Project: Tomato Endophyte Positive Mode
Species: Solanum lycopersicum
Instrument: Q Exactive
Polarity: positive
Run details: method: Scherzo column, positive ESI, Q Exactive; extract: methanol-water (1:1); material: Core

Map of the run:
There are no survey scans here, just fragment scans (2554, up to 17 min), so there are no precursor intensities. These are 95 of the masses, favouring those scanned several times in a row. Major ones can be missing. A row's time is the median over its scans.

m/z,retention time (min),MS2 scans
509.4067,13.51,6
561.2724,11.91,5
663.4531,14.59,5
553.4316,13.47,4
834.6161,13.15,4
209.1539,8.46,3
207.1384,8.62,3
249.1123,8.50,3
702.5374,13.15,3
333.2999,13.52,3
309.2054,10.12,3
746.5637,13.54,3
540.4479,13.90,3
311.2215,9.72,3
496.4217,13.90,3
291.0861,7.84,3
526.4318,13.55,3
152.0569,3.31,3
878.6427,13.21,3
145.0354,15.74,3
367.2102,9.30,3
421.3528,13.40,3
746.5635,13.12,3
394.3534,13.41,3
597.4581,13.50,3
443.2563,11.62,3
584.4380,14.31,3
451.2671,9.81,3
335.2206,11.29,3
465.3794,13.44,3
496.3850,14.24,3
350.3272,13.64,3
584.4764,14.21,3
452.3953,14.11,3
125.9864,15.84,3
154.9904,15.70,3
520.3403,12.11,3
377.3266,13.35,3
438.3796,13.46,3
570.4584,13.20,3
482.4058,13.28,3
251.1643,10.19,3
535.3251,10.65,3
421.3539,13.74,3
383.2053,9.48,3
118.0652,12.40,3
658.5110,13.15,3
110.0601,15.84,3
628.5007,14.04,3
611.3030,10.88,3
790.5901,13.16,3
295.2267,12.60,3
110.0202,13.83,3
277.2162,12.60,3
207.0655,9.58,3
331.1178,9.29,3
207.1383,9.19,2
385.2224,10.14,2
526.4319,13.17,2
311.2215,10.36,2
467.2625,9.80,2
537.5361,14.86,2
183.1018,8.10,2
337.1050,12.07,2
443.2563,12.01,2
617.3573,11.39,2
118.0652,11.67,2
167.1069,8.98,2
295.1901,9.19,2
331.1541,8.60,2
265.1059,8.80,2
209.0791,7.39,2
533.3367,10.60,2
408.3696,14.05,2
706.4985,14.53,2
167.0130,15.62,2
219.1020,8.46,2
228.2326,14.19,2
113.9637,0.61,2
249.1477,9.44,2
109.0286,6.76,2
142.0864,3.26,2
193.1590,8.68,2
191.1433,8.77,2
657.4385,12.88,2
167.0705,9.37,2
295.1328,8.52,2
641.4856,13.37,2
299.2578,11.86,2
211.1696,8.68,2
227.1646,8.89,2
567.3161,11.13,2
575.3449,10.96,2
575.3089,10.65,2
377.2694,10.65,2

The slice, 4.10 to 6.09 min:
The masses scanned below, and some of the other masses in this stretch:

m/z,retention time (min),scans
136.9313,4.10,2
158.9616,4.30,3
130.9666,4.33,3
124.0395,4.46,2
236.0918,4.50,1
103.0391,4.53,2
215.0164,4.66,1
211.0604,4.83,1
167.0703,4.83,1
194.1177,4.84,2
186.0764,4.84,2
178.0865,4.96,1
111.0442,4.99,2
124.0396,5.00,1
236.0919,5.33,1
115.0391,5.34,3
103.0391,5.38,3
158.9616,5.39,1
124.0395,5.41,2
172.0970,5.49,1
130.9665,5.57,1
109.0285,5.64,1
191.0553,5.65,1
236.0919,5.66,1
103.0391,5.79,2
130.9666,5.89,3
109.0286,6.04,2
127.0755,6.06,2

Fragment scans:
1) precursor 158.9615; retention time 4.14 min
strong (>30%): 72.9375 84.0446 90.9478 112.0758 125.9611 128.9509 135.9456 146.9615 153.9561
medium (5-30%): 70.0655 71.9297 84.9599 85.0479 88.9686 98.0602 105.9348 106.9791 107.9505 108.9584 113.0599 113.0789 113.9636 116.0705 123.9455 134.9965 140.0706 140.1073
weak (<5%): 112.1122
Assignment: Likely salt cluster ion.

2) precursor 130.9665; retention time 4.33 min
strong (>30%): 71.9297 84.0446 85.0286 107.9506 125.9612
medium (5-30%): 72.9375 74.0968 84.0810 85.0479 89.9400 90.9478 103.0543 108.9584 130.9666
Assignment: Likely inorganic or metal-containing ion.

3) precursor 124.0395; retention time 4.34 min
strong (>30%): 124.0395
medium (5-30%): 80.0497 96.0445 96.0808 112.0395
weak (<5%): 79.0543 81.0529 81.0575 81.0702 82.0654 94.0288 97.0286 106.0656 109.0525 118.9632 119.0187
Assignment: Tentative composition C6H6NO2+. May be an in-source fragment.
Peak assignments:
- 124.0395 = C6H6NO2+ (precursor)
- 97.0286 = C5H5O2+ (HCN lost)
- 96.0445 = C5H6NO+ (CO lost)
- 94.0288 = C5H4NO+ (CH2O lost)
- 80.0497 = C5H6N+ (CO2 lost)

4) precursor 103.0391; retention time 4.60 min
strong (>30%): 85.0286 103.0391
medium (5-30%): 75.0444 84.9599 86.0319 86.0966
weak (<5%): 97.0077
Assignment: Mass differences fit H2O to 85.0286, CO to 75.0444. By mass alone: 85.0286 C4H5O2+, 75.0444 C3H7O2+.

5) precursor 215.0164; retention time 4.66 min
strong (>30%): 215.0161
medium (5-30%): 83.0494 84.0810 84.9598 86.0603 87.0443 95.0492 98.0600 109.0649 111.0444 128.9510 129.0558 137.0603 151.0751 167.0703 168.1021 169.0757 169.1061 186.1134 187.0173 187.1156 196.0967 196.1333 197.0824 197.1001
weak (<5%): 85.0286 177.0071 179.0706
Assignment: By mass alone: 87.0443 C4H7O2+, 85.0286 C4H5O2+.

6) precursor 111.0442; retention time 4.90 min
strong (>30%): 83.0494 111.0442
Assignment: Likely formula C6H6O2 ([M+H]+, ion C6H7O2+).
Peak assignments:
- 111.0442 = C6H7O2+ (precursor)
- 83.0494 = C5H7O+ (CO lost)
Possible structures for C6H6O2 [M+H]+ (probability):
- Hydroquinone, Oc1ccc(O)cc1 (9%)
- Resorcinol, Oc1cccc(O)c1 (6%)
- Catechol, Oc1ccccc1O (6%)
- 5-Methylfurfural, Cc1ccc(C=O)o1 (4%)
- something else (75%)

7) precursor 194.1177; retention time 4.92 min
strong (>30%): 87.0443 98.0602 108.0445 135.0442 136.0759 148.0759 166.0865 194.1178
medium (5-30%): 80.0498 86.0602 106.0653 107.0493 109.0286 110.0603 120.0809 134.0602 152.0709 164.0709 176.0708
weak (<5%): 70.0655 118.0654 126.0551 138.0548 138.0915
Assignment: Composition C11H16NO2+; not identified further.
Peak assignments:
- 194.1178 = C11H16NO2+ (precursor)
- 166.0865 = C9H12NO2+ (C2H4 lost)
- 164.0709 = C9H10NO2+ (C2H6 lost)
- 152.0709 = C8H10NO2+ (C3H6 lost)
- 148.0759 = C9H10NO+ (C2H6O lost)
- 138.0915 = C8H12NO+ (C3H4O lost)
- 138.0548 = C7H8NO2+ (C4H8 lost)
- 136.0759 = C8H10NO+ (C3H6O lost)
- 135.0442 = C8H7O2+ (C3H9N lost)
- 134.0602 = C8H8NO+ (C3H8O lost)
- 126.0551 = C6H8NO2+ (C5H8 lost)
- 120.0809 = C8H10N+ (C3H6O2 lost)
- 118.0654 = C8H8N+ (C3H8O2 lost)
- 110.0603 = C6H8NO+ (C5H8O lost)
- 109.0286 = C6H5O2+ (C5H11N lost)
- 108.0445 = C6H6NO+ (C5H10O lost)
- 107.0493 = C7H7O+ (C4H9NO lost)
- 106.0653 = C7H8N+ (C4H8O2 lost)
- 98.0602 = C5H8NO+ (C6H8O lost)
- 87.0443 = C4H7O2+
- 86.0602 = C4H8NO+
- 80.0498 = C5H6N+
- 70.0655 = C4H8N+

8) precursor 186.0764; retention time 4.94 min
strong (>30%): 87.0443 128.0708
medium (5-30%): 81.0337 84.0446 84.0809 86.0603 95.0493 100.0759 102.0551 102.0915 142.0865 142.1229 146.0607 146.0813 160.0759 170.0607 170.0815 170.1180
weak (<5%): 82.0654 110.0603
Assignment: Composition C8H12NO4+; not identified further.
Peak assignments:
- 142.0865 = C7H12NO2+ (CO2 lost)
- 128.0708 = C6H10NO2+ (C2H2O2 lost)
- 110.0603 = C6H8NO+ (C2H4O3 lost)
- 102.0915 = C5H12NO+ (C3O3 lost)
- 102.0551 = C4H8NO2+ (C4H4O2 lost)
- 100.0759 = C5H10NO+ (C3H2O3 lost)
- 95.0493 = C6H7O+ (C2H5NO3 lost)
- 87.0443 = C4H7O2+ (C4H5NO2 lost)
- 86.0603 = C4H8NO+
- 84.0809 = C5H10N+
- 84.0446 = C4H6NO+
- 82.0654 = C5H8N+
- 81.0337 = C5H5O+

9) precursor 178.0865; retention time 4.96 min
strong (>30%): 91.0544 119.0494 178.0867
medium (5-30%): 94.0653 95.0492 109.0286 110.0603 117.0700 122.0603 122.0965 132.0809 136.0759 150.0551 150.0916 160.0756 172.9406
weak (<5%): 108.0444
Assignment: Composition C10H12NO2+; not identified further.
Peak assignments:
- 178.0867 = C10H12NO2+ (precursor)
- 160.0756 = C10H10NO+ (H2O lost)
- 150.0916 = C9H12NO+ (CO lost)
- 150.0551 = C8H8NO2+ (C2H4 lost)
- 136.0759 = C8H10NO+ (C2H2O lost)
- 132.0809 = C9H10N+ (CH2O2 lost)
- 122.0965 = C8H12N+ (C2O2 lost)
- 122.0603 = C7H8NO+ (C3H4O lost)
- 119.0494 = C8H7O+ (C2H5NO lost)
- 117.0700 = C9H9+ (CH3NO2 lost)
- 110.0603 = C6H8NO+ (C4H4O lost)
- 109.0286 = C6H5O2+ (C4H7N lost)
- 108.0444 = C6H6NO+ (C4H6O lost)
- 95.0492 = C6H7O+ (C4H5NO lost)
- 94.0653 = C6H8N+ (C4H4O2 lost)
- 91.0544 = C7H7+ (C3H5NO2 lost)

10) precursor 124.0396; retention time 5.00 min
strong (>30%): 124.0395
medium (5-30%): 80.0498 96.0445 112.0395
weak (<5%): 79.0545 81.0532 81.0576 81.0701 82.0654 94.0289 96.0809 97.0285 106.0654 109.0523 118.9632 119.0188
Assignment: Tentative composition C6H6NO2+. May be an in-source fragment.
Peak assignments:
- 124.0395 = C6H6NO2+ (precursor)
- 97.0285 = C5H5O2+ (HCN lost)
- 96.0445 = C5H6NO+ (CO lost)
- 94.0289 = C5H4NO+ (CH2O lost)
- 80.0498 = C5H6N+ (CO2 lost)

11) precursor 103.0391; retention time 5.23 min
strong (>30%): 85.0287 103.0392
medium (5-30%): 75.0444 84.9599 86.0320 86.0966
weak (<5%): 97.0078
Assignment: Mass differences fit H2O to 85.0287, CO to 75.0444. By mass alone: 85.0287 C4H5O2+, 75.0444 C3H7O2+.

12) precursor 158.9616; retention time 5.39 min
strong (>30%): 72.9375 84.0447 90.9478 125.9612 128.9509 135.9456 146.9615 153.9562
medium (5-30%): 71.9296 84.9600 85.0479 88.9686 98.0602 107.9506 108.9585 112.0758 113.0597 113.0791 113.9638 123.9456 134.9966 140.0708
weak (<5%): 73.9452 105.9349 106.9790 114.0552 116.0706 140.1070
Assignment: Likely salt cluster ion.

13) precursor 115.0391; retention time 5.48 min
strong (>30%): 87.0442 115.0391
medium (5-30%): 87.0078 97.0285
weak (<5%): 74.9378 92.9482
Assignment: Likely formula C5H6O3 ([M+H]+, ion C5H7O3+).
Peak assignments:
- 115.0391 = C5H7O3+ (precursor)
- 97.0285 = C5H5O2+ (H2O lost)
- 87.0442 = C4H7O2+ (CO lost)
- 87.0078 = C3H3O3+ (C2H4 lost)
Possible structures for C5H6O3 [M+H]+ (probability):
- 2,3-dihydro-1,4-dioxepin-5-one, O=C1C=COCCO1 (10%)
- 2H-pyran-4,5-diol, OC1=CCOC=C1O (3%)
- something else (87%)

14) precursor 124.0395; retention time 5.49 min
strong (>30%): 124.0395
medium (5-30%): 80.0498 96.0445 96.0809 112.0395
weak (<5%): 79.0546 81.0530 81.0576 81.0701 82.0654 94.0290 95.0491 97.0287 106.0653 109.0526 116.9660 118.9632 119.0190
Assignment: Tentative composition C6H6NO2+. May be an in-source fragment.
Peak assignments:
- 124.0395 = C6H6NO2+ (precursor)
- 97.0287 = C5H5O2+ (HCN lost)
- 96.0445 = C5H6NO+ (CO lost)
- 94.0290 = C5H4NO+ (CH2O lost)
- 80.0498 = C5H6N+ (CO2 lost)

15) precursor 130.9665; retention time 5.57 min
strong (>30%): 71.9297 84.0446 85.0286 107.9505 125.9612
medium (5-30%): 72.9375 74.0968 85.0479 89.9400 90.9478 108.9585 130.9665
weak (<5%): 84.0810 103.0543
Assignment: Likely inorganic or metal-containing ion.

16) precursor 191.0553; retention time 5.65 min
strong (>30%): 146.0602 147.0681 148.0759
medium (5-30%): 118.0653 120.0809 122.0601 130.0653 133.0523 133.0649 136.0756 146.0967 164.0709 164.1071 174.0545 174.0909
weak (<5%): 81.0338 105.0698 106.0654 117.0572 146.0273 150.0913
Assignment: By mass alone: 136.0756 C8H10NO+, 122.0601 C7H8NO+, 120.0809 C8H10N+.

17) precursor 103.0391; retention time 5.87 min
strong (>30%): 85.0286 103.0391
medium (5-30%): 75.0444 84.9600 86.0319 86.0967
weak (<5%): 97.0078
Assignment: Mass differences fit H2O to 85.0286, CO to 75.0444. By mass alone: 85.0286 C4H5O2+, 75.0444 C3H7O2+.

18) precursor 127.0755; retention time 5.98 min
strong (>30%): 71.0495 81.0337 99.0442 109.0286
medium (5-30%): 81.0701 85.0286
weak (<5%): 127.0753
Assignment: Likely formula C7H10O2 ([M+H]+, ion C7H11O2+).
Peak assignments:
- 127.0753 = C7H11O2+ (precursor)
- 99.0442 = C5H7O2+ (C2H4 lost)
- 85.0286 = C4H5O2+ (C3H6 lost)
- 81.0701 = C6H9+ (CH2O2 lost)
- 81.0337 = C5H5O+ (C2H6O lost)
- 71.0495 = C4H7O+ (C3H4O lost)
Possible structures for C7H10O2 [M+H]+ (probability):
- 2-(Ethoxymethyl)furan, CCOCc1ccco1 (31%)
- 6-heptynoic acid, C#CCCCCC(=O)O (8%)
- 3-propylcyclobutane-1,2-dione, CCCC1CC(=O)C1=O (3%)
- something else (58%)

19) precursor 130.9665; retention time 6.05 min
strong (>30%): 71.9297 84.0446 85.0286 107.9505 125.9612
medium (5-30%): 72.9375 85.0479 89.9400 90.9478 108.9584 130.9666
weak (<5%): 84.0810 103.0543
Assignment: Likely inorganic or metal-containing ion.

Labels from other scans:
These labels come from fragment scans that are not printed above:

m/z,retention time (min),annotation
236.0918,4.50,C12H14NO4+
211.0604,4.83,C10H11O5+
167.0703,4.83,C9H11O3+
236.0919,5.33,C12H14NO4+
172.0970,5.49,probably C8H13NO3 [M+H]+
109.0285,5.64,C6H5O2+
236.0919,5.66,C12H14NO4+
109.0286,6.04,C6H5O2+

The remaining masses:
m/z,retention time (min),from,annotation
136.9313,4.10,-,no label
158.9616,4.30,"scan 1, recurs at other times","probably a salt cluster ion (perhaps background, or a peak's tail)"
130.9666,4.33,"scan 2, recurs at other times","probably an inorganic or metal-containing ion (perhaps background, or a peak's tail)"
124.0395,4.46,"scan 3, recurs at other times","tentatively C6H6NO2+ (perhaps background, or a peak's tail)"
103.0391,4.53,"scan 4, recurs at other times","no label (perhaps background, or a peak's tail)"
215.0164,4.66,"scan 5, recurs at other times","no label (perhaps background, or a peak's tail)"
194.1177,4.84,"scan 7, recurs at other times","C11H16NO2+ (perhaps background, or a peak's tail)"
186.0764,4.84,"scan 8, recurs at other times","C8H12NO4+ (perhaps background, or a peak's tail)"
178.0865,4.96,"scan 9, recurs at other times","C10H12NO2+ (perhaps background, or a peak's tail)"
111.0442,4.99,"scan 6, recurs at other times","probably C6H6O2 [M+H]+ (perhaps background, or a peak's tail)"
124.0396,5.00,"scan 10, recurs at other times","tentatively C6H6NO2+ (perhaps background, or a peak's tail)"
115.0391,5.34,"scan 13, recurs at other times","probably C5H6O3 [M+H]+ (perhaps background, or a peak's tail)"
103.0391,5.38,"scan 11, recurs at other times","no label (perhaps background, or a peak's tail)"
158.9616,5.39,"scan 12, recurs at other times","probably a salt cluster ion (perhaps background, or a peak's tail)"
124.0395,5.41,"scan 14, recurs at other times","tentatively C6H6NO2+ (perhaps background, or a peak's tail)"
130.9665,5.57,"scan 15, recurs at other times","probably an inorganic or metal-containing ion (perhaps background, or a peak's tail)"
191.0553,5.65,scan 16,no label
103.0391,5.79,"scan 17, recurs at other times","no label (perhaps background, or a peak's tail)"
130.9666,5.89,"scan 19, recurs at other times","probably an inorganic or metal-containing ion (perhaps background, or a peak's tail)"
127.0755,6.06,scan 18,probably C7H10O2 [M+H]+